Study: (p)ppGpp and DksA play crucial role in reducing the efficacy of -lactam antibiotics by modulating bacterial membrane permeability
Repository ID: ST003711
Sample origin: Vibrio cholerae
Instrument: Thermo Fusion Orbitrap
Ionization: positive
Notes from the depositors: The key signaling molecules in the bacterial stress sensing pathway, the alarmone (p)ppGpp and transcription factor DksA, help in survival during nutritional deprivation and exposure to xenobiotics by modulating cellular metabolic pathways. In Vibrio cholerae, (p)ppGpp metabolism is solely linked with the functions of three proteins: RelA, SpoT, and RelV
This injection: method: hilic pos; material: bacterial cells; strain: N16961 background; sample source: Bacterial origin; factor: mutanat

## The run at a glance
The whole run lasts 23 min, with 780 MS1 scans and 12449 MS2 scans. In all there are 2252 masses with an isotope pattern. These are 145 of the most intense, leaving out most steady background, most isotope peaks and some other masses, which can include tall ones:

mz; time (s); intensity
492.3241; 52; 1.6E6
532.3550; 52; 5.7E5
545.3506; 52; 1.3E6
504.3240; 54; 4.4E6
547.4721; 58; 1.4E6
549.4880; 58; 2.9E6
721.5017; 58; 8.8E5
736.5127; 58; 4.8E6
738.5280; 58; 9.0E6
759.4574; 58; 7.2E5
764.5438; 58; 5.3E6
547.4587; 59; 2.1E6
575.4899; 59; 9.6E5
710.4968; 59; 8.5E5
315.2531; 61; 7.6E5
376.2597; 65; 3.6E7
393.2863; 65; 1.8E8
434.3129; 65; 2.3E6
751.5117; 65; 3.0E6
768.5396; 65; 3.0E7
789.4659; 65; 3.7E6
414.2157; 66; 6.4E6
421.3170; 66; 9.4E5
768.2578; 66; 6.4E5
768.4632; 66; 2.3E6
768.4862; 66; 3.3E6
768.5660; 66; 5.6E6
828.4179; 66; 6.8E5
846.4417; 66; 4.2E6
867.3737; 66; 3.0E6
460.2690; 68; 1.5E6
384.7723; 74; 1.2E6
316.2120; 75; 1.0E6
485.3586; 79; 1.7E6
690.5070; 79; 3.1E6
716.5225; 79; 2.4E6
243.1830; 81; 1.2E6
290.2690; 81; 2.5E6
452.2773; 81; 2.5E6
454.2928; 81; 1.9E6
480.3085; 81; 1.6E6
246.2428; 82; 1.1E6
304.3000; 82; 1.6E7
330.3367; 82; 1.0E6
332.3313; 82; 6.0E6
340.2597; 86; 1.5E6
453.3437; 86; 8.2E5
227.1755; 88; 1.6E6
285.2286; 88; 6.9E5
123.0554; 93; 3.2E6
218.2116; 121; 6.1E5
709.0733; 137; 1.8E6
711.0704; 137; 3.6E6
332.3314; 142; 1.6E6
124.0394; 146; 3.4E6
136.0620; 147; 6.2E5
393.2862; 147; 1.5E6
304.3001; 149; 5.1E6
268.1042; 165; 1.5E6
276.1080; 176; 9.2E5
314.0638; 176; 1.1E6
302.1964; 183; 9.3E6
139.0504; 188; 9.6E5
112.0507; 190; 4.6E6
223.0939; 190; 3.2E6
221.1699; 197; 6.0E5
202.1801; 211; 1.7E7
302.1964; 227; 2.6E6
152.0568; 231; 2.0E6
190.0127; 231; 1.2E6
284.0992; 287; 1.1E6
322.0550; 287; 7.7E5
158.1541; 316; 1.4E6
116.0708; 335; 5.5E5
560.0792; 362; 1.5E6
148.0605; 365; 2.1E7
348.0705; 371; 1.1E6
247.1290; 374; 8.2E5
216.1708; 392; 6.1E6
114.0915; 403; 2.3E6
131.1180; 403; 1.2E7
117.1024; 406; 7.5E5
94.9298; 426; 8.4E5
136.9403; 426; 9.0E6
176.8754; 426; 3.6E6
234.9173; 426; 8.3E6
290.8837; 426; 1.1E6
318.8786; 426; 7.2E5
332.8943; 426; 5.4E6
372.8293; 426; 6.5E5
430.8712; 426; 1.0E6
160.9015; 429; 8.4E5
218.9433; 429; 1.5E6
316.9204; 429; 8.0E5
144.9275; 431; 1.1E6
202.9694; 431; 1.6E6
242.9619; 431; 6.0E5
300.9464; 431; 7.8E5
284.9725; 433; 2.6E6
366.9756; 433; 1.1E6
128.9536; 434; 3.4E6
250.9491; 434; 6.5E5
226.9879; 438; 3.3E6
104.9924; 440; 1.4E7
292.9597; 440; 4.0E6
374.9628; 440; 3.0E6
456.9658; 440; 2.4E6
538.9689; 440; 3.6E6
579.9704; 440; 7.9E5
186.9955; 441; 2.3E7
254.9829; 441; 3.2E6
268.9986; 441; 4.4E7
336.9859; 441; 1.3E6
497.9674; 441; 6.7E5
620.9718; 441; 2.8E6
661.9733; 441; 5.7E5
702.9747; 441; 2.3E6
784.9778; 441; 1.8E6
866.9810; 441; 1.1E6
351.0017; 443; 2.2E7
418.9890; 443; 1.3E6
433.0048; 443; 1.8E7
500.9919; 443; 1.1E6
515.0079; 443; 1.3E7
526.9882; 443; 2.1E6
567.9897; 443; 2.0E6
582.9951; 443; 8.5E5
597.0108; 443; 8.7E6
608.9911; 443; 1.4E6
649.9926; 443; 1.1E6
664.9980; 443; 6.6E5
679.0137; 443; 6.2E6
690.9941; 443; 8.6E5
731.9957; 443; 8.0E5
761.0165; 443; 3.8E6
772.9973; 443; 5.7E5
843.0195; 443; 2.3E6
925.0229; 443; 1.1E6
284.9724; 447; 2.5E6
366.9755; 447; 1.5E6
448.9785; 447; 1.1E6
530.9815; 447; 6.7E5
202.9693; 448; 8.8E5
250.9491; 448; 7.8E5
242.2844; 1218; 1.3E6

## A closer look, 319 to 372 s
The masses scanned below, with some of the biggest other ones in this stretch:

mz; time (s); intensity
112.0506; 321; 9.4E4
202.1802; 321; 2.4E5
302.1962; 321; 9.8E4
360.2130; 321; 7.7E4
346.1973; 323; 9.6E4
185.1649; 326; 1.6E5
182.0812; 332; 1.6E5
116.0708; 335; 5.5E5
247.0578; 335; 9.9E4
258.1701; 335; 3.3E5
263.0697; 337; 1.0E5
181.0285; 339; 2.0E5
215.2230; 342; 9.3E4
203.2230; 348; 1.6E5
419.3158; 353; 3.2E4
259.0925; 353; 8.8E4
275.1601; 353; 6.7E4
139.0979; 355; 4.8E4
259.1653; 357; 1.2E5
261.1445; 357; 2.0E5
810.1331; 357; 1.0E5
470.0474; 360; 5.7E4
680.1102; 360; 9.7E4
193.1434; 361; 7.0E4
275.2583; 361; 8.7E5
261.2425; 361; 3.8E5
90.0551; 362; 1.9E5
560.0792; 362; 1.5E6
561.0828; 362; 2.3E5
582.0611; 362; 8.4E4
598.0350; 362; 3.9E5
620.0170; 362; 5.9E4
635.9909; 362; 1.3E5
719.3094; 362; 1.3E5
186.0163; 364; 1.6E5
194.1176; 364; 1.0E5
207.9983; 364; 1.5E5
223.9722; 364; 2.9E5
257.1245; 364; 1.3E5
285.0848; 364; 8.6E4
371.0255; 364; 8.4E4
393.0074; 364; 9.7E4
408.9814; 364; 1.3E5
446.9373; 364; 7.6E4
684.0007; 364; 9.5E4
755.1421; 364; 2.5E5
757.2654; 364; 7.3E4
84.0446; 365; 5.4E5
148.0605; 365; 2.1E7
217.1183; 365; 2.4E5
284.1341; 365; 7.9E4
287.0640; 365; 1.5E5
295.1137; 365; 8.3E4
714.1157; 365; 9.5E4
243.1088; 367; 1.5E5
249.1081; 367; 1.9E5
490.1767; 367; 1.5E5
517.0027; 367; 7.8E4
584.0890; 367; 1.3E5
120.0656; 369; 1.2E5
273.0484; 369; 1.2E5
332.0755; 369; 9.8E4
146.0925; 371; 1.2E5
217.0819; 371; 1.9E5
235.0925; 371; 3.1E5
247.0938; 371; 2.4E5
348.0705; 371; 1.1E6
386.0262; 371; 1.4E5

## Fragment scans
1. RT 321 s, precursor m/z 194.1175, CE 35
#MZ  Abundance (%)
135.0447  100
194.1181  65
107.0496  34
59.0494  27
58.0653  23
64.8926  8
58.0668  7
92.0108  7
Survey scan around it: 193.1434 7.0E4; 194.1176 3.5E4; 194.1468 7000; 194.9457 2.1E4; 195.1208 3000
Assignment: C11H16NO2+; most likely C11H16NO2 as [M]+. No structure assigned.
Assigned peaks: 58.0653 C3H8N+; 59.0494 C3H7O+; 107.0496 C7H7O+ (loss of C4H9NO); 135.0447 C8H7O2+ (loss of C3H9N); 194.1181 C11H16NO2+ precursor
Candidates for C11H16NO2 [M]+, with the chance of each: (4-carboxyphenyl)methyl-trimethylazanium, C[N+](C)(C)Cc1ccc(C(=O)O)cc1, p=55%; (3-carboxyphenyl)methyl-trimethylazanium, C[N+](C)(C)Cc1cccc(C(=O)O)c1, p=6%; not listed, p=39%

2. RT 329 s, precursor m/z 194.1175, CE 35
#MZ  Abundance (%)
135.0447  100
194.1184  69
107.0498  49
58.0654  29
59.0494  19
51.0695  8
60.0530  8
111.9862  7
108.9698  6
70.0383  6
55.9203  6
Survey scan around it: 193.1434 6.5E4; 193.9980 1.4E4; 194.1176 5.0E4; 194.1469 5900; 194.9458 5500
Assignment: C11H16NO2+; most likely C11H16NO2 as [M]+. No structure assigned.
Assigned peaks: 58.0654 C3H8N+; 59.0494 C3H7O+; 107.0498 C7H7O+ (loss of C4H9NO); 135.0447 C8H7O2+ (loss of C3H9N); 194.1184 C11H16NO2+ precursor
Candidates for C11H16NO2 [M]+, with the chance of each: (4-carboxyphenyl)methyl-trimethylazanium, C[N+](C)(C)Cc1ccc(C(=O)O)cc1, p=55%; (3-carboxyphenyl)methyl-trimethylazanium, C[N+](C)(C)Cc1cccc(C(=O)O)c1, p=6%; not listed, p=39%

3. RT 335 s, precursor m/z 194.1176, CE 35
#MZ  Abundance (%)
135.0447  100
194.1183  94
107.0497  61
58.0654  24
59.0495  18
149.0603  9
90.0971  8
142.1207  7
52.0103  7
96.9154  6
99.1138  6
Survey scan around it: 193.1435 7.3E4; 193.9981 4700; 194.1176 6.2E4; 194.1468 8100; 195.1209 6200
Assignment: The ion is C11H16NO2+.
Assigned peaks: 58.0654 C3H8N+; 59.0495 C3H7O+; 107.0497 C7H7O+ (loss of C4H9NO); 135.0447 C8H7O2+ (loss of C3H9N); 149.0603 C9H9O2+ (loss of C2H7N); 194.1183 C11H16NO2+ precursor

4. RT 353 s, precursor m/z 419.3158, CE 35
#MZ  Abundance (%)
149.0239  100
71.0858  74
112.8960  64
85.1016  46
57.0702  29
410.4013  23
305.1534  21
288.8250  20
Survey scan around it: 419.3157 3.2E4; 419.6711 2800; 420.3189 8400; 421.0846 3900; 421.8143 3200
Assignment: C26H43O4+; most likely C26H42O4 as [M+H]+. No structure assigned. Class: Benzene and substituted derivatives.
Assigned peaks: 57.0702 C4H9+; 71.0858 C5H11+; 85.1016 C6H13+; 149.0239 C8H5O3+

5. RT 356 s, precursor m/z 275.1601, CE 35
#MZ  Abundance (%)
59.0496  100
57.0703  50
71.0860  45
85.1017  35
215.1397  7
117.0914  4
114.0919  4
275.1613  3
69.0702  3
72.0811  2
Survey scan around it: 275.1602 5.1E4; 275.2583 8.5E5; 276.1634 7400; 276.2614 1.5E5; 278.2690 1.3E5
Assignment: Best ion formula, uncertain: C12H23N2O5+. The spectrum may be mixed.
Assigned peaks: 57.0703 C4H9+; 59.0496 C3H7O+; 71.0860 C5H11+; 85.1017 C6H13+; 114.0919 C6H12NO+; 117.0914 C6H13O2+; 215.1397 C10H19N2O3+ (loss of C2H4O2); 275.1613 C12H23N2O5+ precursor

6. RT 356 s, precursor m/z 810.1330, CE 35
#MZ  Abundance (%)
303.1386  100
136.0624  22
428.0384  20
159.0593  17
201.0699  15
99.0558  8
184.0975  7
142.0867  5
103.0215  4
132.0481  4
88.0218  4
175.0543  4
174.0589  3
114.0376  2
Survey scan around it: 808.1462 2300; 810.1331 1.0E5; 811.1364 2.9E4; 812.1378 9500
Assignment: Level 2: Acetyl-CoA | C23H38N7O17P3S | [M+H]+ | CC(=O)SCCNC(=O)CCNC(=O)C(O)C(C)(C)COP(=O)(O)OP(=O)(O)OCC1OC(n2cnc3c(N)ncnc32)C(O)C1OP(=O)(O)O. (Fatty Acyls).
Assigned peaks: 136.0624 C5H6N5+ protonated adenine; 159.0593 C6H11N2OS+

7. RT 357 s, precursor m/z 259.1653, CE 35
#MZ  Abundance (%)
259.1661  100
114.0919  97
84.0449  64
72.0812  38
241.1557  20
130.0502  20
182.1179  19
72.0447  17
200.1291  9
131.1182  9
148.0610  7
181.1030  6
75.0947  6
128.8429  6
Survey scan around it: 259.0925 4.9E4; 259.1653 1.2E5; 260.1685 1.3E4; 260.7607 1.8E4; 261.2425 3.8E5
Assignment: C12H23N2O4+; most likely C12H22N2O4 as [M+H]+. No structure assigned.
Assigned peaks: 72.0447 C3H6NO+; 72.0812 C4H10N+; 84.0449 C4H6NO+; 114.0919 C6H12NO+; 130.0502 C5H8NO3+; 131.1182 C6H15N2O+; 148.0610 C5H10NO4+; 182.1179 C10H16NO2+ (loss of C2H7NO2); 200.1291 C10H18NO3+ (loss of C2H5NO); 241.1557 C12H21N2O3+ (loss of H2O); 259.1661 C12H23N2O4+ precursor

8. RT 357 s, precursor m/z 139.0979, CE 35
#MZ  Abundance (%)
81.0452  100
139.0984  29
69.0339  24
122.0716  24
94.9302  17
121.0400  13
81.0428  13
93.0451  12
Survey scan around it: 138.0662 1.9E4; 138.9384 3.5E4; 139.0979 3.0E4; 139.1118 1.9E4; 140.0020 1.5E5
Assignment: The ion is C6H11N4+.
Assigned peaks: 81.0452 C4H5N2+ (loss of C2H6N2); 93.0451 C5H5N2+ (loss of CH6N2); 122.0716 C6H8N3+ (loss of NH3); 139.0984 C6H11N4+ precursor

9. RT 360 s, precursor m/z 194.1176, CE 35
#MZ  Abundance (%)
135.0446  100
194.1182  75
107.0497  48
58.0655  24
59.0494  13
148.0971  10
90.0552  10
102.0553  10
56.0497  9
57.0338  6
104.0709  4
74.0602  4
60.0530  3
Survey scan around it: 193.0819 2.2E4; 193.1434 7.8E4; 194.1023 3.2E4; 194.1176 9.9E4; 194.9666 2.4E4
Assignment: The ion is C11H16NO2+.
Assigned peaks: 56.0497 C3H6N+; 57.0338 C3H5O+; 58.0655 C3H8N+; 59.0494 C3H7O+; 90.0552 C3H8NO2+; 102.0553 C4H8NO2+ (loss of C7H8); 104.0709 C4H10NO2+ (loss of C7H6); 107.0497 C7H7O+ (loss of C4H9NO); 135.0446 C8H7O2+ (loss of C3H9N); 194.1182 C11H16NO2+ precursor

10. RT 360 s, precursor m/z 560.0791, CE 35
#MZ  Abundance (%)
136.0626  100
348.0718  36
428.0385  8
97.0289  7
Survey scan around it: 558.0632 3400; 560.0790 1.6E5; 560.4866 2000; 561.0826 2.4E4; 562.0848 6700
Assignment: Adenosine 5'-diphosphoribose, Nc1ncnc2c1ncn2C1OC(COP(=O)(O)OP(=O)(O)OCC(O)C(O)C(O)C=O)C(O)C1O or a close isomer (C15H23N5O14P2, [M+H]+). Class: Purine nucleotides.
Assigned peaks: 97.0289 C5H5O2+; 136.0626 C5H6N5+; 428.0385 C10H16N5O10P2+
Candidates for C15H23N5O14P2 [M+H]+, with the chance of each: Adenosine 5'-diphosphoribose, Nc1ncnc2c1ncn2C1OC(COP(=O)(O)OP(=O)(O)OCC2OC(O)C(O)C2O)C(O)C1O, p=13%; not listed, p=87%

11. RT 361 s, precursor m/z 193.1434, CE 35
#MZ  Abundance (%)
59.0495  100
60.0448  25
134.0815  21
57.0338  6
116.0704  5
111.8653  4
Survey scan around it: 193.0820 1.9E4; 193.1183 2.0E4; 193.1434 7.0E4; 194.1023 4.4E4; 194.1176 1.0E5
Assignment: C9H21O4+; most likely C9H20O4 as [M+H]+. No structure assigned. Class: Organooxygen compounds.
Assigned peaks: 57.0338 C3H5O+; 59.0495 C3H7O+
Candidates for C9H20O4 [M+H]+, with the chance of each: 2-[2-(2-hydroxypropoxy)propoxy]propan-1-ol, CC(O)COC(C)COC(C)CO, p=15%; 3-[3-(3-hydroxypropoxy)propoxy]propan-1-ol, OCCCOCCCOCCCO, p=7%; 1-[2-(2-hydroxypropoxy)propoxy]propan-2-ol, CC(O)COCC(C)OCC(C)O, p=4%; not listed, p=74%

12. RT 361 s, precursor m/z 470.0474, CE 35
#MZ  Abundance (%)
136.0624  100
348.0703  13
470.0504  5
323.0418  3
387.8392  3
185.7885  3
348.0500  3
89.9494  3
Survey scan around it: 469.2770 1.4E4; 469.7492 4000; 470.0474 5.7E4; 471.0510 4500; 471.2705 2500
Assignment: Best ion formula, uncertain: C12H18N5O11P2+.
Assigned peaks: 136.0624 C5H6N5+; 470.0504 C12H18N5O11P2+ precursor
Candidates for C12H17N5O11P2 [M+H]+, with the chance of each: CC(=O)OC1C(O)C(COP(=O)(O)OP(=O)(O)O)OC1n1cnc2c(N)ncnc21, p=20%; CC(=O)C1(n2cnc3c(N)ncnc32)OC(COP(=O)(O)OP(=O)(O)O)C(O)C1O, p=5%; CC(=O)OP(=O)(O)OP(=O)(O)OCC1OC(n2cnc3c(N)ncnc32)C(O)C1O, p=3%; Nc1ncnc2c1ncn2C1OC(COP(=O)(O)OP(=O)(O)CC(=O)O)C(O)C1O, p=3%; not listed, p=69%

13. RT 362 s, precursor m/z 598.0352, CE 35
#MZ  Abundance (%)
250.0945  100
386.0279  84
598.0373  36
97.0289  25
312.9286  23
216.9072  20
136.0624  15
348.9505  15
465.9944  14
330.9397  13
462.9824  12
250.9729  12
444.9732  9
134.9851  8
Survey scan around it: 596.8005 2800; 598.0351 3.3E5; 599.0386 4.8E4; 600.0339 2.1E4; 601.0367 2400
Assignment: Appears at about the same time as scan 10, and together they fit one molecule, C15H23N5O14P2, as [M+H]+ there and [M+K]+ here. That would make the ion C15H23KN5O14P2+.
Assigned peaks: 97.0289 C5H5O2+; 136.0624 C5H6N5+; 250.0945 C10H12N5O3+; 465.9944 C10H15KN5O10P2+; 598.0373 C15H23KN5O14P2+ precursor
Candidates for C15H23N5O14P2 [M+K]+, with the chance of each: Adenosine 5'-diphosphoribose, Nc1ncnc2c1ncn2C1OC(COP(=O)(O)OP(=O)(O)OCC2OC(O)C(O)C2O)C(O)C1O, p=10%; not listed, p=90%

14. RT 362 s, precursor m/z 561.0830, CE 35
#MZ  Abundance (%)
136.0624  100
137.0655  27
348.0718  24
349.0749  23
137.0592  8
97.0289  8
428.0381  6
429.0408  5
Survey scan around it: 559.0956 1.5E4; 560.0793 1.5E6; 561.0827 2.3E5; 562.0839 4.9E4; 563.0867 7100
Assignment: Adenosine 5'-diphosphoribose, Nc1ncnc2c1ncn2C1OC(COP(=O)(O)OP(=O)(O)OCC(O)C(O)C(O)C=O)C(O)C1O or a close isomer (C15H23N5O14P2, [M+H]+). Class: Purine nucleotides. What was isolated is the M+1 isotope of that ion.

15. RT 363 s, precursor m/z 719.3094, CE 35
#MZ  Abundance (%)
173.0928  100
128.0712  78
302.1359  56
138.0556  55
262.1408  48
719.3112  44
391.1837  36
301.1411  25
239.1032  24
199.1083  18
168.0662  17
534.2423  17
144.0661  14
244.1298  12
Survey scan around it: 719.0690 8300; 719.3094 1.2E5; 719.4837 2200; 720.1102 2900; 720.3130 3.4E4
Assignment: C29H47N6O15+; most likely C29H46N6O15 as [M+H]+. No structure assigned. Class: Carboxylic acids and derivatives.
Assigned peaks: 128.0712 C6H10NO2+; 138.0556 C7H8NO2+; 144.0661 C6H10NO3+; 168.0662 C8H10NO3+; 173.0928 C7H13N2O3+; 199.1083 C9H15N2O3+; 239.1032 C11H15N2O4+; 244.1298 C10H18N3O4+; 262.1408 C10H20N3O5+; 302.1359 C12H20N3O6+; 719.3112 C29H47N6O15+ precursor
Candidates, with the chance of each: CC(=O)NC1C(O)OC(CO)C(O)C1OC(C)C(=O)NC(C)C(=O)NC(CCC(=O)NC(CCCC(N)C(=O)O)C(=O)NC(C)C(=O)O)C(=O)O as [M+H-H2O]+, p=6%; CC(=O)NC1C2OCC(O2)C(O)C1OC(C)C(=O)NC(C)C(=O)NC(CCC(=O)NC(CCCC(N)C(=O)O)C(=O)NC(C)C(=O)O)C(=O)O as [M+H]+ (in silico), p=6%; CC(=O)NC1C2OCC(O2)C(O)C1OC(C)C(=O)NC(C)C(=O)NC(CCC(=O)O)C(=O)NC(CCCC(N)C(=O)O)C(=O)NC(C)C(=O)O as [M+H]+, p=3%; not listed, p=85%

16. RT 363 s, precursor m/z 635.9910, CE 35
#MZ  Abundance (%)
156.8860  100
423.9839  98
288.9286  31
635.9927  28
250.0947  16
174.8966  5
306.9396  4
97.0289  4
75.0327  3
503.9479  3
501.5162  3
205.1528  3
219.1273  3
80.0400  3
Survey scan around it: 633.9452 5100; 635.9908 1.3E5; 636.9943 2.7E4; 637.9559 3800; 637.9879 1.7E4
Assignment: Reads as inorganic or metal-containing ion.

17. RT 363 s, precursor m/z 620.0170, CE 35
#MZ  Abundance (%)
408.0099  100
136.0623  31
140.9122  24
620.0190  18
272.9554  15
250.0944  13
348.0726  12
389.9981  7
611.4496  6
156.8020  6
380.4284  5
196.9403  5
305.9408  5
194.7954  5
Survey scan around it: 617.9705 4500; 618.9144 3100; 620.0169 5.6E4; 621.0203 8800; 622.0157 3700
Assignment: The ion is C15H22KN5NaO14P2+. Another ion of the same compound would help confirm this.
Assigned peaks: 136.0623 C5H6N5+; 620.0190 C15H22KN5NaO14P2+ precursor

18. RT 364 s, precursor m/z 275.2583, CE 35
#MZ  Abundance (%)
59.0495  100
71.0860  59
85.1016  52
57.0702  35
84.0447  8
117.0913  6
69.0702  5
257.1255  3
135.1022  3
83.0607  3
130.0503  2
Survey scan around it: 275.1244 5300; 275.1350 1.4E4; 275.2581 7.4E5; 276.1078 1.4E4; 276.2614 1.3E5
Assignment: C16H35O3+; most likely C16H34O3 as [M+H]+. No structure assigned.
Assigned peaks: 57.0702 C4H9+; 59.0495 C3H7O+; 69.0702 C5H9+; 71.0860 C5H11+; 85.1016 C6H13+; 117.0913 C6H13O2+
Candidates for C16H34O3 [M+H]+, with the chance of each: 1-(1-decoxypropan-2-yloxy)propan-2-ol, CCCCCCCCCCOCC(C)OCC(C)O, p=11%; CC(C)CCCC(C)CCOCC(C)OCC(C)O (in silico), p=8%; not listed, p=81%

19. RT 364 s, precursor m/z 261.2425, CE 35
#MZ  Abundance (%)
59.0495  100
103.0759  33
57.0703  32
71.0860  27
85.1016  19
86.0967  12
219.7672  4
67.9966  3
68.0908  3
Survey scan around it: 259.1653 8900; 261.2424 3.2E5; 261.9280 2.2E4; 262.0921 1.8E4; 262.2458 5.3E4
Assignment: C15H33O3+ fits the precursor's mass; [M+H]+ of C15H32O3. Structure not assigned.
Assigned peaks: 57.0703 C4H9+; 59.0495 C3H7O+; 71.0860 C5H11+; 85.1016 C6H13+; 103.0759 C5H11O2+

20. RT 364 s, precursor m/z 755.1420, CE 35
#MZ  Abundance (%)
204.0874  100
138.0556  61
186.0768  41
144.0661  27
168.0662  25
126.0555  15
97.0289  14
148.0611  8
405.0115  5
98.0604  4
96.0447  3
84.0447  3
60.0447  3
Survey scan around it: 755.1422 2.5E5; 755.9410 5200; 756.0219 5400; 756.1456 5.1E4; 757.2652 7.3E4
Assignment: Candidate ion formulas, none certain: C30H31N2O21+ 0.11.

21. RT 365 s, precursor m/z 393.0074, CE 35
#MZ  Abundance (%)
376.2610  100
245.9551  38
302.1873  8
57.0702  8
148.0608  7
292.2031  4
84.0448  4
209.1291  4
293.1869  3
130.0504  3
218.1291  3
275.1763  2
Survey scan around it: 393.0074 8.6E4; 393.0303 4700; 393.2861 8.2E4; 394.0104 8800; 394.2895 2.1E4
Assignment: Best ion formula, uncertain: C15H15ClKN2O4S+. Another ion of the same compound would help confirm this. Much of the strong signal is not assigned to this ion. The spectrum may be mixed.

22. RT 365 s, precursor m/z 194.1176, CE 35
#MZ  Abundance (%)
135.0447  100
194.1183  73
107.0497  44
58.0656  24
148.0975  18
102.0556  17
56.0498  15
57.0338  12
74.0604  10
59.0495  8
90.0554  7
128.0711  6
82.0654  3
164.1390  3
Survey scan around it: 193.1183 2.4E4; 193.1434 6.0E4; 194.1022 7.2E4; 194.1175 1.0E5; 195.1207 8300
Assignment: C11H16NO2+; most likely C11H16NO2 as [M]+. No structure assigned.
Assigned peaks: 56.0498 C3H6N+; 57.0338 C3H5O+; 58.0656 C3H8N+; 59.0495 C3H7O+; 74.0604 C3H8NO+; 90.0554 C3H8NO2+; 102.0556 C4H8NO2+ (loss of C7H8); 107.0497 C7H7O+ (loss of C4H9NO); 128.0711 C6H10NO2+ (loss of C5H6); 135.0447 C8H7O2+ (loss of C3H9N); 194.1183 C11H16NO2+ precursor
Candidates for C11H16NO2 [M]+, with the chance of each: (4-carboxyphenyl)methyl-trimethylazanium, C[N+](C)(C)Cc1ccc(C(=O)O)cc1, p=43%; not listed, p=57%

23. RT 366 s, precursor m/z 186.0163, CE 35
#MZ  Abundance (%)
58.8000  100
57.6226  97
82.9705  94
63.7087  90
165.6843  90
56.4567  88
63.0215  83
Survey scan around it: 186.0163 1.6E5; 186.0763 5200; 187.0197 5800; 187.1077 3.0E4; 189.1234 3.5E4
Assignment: The ion is C5H9KNO4+. Another ion of the same compound would help confirm this. Much of the strong signal is not assigned to this ion.

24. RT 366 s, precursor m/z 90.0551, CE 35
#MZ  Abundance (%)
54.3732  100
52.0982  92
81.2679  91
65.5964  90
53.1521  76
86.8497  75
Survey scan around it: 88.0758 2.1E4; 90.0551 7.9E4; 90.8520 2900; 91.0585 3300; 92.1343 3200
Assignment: Best ion formula, uncertain: C3H8NO2+. May be an in-source fragment. Much of the strong signal is not assigned to this ion.

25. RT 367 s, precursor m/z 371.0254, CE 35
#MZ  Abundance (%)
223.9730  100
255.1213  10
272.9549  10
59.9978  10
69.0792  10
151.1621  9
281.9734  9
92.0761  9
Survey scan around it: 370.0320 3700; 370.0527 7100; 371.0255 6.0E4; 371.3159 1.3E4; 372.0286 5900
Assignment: Reads as inorganic or metal-containing ion. A better scan would help confirm this.

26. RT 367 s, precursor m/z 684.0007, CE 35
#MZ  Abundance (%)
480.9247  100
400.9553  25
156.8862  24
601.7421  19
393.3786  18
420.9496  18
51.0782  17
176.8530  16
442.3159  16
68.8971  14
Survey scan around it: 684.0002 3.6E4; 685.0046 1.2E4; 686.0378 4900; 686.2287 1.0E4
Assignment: Reads as inorganic or metal-containing ion.

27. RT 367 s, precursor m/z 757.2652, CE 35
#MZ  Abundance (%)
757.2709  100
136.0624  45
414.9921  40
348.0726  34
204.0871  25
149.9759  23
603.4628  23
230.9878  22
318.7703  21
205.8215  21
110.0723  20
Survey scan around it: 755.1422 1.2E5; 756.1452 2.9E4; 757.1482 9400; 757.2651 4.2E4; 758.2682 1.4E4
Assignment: Appears at about the same time as scan 15, and the two masses fit one molecule, C29H46N6O15, as [M+H]+ there and [M+K]+ here. That would make the ion C29H46KN6O15+.
Assigned peaks: 110.0723 C5H8N3+; 136.0624 C5H6N5+; 757.2709 C29H46KN6O15+ precursor

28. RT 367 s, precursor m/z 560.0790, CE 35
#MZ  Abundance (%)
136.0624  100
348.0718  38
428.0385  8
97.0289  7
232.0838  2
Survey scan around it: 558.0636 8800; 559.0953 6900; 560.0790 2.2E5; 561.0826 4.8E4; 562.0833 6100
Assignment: Adenosine 5'-diphosphoribose, Nc1ncnc2c1ncn2C1OC(COP(=O)(O)OP(=O)(O)OCC(O)C(O)C(O)C=O)C(O)C1O or a close isomer (C15H23N5O14P2, [M+H]+). Class: Purine nucleotides.
Assigned peaks: 97.0289 C5H5O2+; 136.0624 C5H6N5+; 428.0385 C10H16N5O10P2+
Candidates for C15H23N5O14P2 [M+H]+, with the chance of each: Adenosine 5'-diphosphoribose, Nc1ncnc2c1ncn2C1OC(COP(=O)(O)OP(=O)(O)OCC2OC(O)C(O)C2O)C(O)C1O, p=13%; not listed, p=87%

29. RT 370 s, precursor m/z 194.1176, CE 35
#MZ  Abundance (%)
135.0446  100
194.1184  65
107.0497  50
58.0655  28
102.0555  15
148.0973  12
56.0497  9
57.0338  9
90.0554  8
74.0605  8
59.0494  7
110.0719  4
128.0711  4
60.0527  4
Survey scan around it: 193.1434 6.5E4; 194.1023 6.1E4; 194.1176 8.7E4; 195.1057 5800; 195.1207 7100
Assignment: The ion is C11H16NO2+.
Assigned peaks: 56.0497 C3H6N+; 57.0338 C3H5O+; 58.0655 C3H8N+; 59.0494 C3H7O+; 74.0605 C3H8NO+; 90.0554 C3H8NO2+; 102.0555 C4H8NO2+ (loss of C7H8); 107.0497 C7H7O+ (loss of C4H9NO); 135.0446 C8H7O2+ (loss of C3H9N); 194.1184 C11H16NO2+ precursor

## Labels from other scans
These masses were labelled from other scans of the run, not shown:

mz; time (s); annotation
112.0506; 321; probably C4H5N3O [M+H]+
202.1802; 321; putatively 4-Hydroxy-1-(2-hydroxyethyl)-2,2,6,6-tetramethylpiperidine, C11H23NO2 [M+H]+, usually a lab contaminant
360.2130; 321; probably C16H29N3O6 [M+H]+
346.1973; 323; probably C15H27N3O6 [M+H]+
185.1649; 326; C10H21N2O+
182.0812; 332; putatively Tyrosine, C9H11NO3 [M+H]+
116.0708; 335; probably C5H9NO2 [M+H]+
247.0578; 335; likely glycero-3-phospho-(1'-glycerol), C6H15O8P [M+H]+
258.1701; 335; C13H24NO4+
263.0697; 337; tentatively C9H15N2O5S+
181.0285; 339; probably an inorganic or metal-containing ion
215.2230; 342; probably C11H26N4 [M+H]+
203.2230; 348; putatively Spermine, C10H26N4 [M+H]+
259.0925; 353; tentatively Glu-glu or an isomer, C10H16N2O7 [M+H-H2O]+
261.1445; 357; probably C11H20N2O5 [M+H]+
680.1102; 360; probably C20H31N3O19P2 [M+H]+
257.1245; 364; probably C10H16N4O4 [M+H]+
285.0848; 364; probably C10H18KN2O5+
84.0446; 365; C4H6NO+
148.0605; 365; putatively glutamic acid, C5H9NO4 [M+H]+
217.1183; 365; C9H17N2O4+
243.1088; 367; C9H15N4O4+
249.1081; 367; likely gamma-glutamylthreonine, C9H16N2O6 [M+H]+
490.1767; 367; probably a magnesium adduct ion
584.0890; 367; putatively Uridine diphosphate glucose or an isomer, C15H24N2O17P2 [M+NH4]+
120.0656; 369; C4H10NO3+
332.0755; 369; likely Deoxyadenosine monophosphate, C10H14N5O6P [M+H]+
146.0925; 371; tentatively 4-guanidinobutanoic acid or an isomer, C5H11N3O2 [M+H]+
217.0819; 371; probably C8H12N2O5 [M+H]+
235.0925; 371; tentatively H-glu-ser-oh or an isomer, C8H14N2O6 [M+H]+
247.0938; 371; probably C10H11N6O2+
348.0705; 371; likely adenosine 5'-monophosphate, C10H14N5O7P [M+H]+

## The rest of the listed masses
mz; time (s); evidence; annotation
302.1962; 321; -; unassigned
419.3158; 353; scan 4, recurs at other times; probably C26H42O4 [M+H]+ (perhaps background, or a peak's tail)
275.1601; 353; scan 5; tentatively C12H23N2O5+ (the spectrum may be mixed)
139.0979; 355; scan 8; C6H11N4+
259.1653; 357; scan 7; probably C12H22N2O4 [M+H]+
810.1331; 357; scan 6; putatively Acetyl-CoA, C23H38N7O17P3S [M+H]+
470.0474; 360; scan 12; tentatively C12H18N5O11P2+
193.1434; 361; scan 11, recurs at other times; probably C9H20O4 [M+H]+ (perhaps background, or a peak's tail)
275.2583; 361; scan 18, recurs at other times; probably C16H34O3 [M+H]+ (perhaps background, or a peak's tail)
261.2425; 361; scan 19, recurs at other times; probably C15H32O3 [M+H]+ (perhaps background, or a peak's tail)
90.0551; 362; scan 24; tentatively C3H8NO2+ (the spectrum may be mixed)
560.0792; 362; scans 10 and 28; Adenosine 5'-diphosphoribose or an isomer, C15H23N5O14P2 [M+H]+
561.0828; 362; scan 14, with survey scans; probably an isotope peak of 560.0792
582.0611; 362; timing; probably [M+Na]+ of the molecule that gives 560.0792 (Adenosine 5'-diphosphoribose or an isomer)
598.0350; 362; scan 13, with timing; probably [M+K]+ of the molecule that gives 560.0792 (Adenosine 5'-diphosphoribose or an isomer)
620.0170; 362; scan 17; probably C15H22KN5NaO14P2+
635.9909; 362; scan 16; probably an inorganic or metal-containing ion
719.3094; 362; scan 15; probably C29H46N6O15 [M+H]+
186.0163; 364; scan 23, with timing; probably [M+K]+ of the molecule that gives 148.0605 (putatively glutamic acid)
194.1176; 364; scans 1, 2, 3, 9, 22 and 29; probably C11H16NO2 [M]+
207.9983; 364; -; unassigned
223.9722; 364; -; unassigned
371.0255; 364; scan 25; probably an inorganic or metal-containing ion
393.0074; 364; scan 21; tentatively C15H15ClKN2O4S+ (the spectrum may be mixed)
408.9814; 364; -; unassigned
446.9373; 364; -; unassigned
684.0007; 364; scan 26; probably an inorganic or metal-containing ion
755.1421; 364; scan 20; unassigned
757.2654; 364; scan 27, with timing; probably [M+K]+ of the molecule that gives 719.3094 (C29H46N6O15)
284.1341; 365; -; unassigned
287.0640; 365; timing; probably [M+K]+ of the molecule that gives 249.1081 (likely gamma-glutamylthreonine)
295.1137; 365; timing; probably [2M+H]+ of the molecule that gives 148.0605 (putatively glutamic acid)
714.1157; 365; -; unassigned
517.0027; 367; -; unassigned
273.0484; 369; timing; probably [M+K]+ of the molecule that gives 235.0925 (tentatively H-glu-ser-oh or an isomer)
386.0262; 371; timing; probably [M+K]+ of the molecule that gives 348.0705 (likely adenosine 5'-monophosphate)

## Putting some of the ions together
- At 362 s, 3 masses probably come from one molecule, Adenosine 5'-diphosphoribose or an isomer (C15H23N5O14P2): 560.0792 [M+H]+, 582.0611 [M+Na]+ and 598.0350 [M+K]+.
- At 362 s, 2 masses probably come from one molecule, C29H46N6O15: 719.3094 [M+H]+ and 757.2654 [M+K]+.
- At 365 s, 3 masses probably come from one molecule, putatively glutamic acid (C5H9NO4): 148.0605 [M+H]+, 186.0163 [M+K]+ and 295.1137 [2M+H]+.
- At 367 s, 2 masses probably come from one molecule, likely gamma-glutamylthreonine (C9H16N2O6): 249.1081 [M+H]+ and 287.0640 [M+K]+.
- At 371 s, 2 masses probably come from one molecule, likely adenosine 5'-monophosphate (C10H14N5O7P): 348.0705 [M+H]+ and 386.0262 [M+K]+.
- At 371 s, 2 masses probably come from one molecule, tentatively H-glu-ser-oh or an isomer (C8H14N2O6): 235.0925 [M+H]+ and 273.0484 [M+K]+.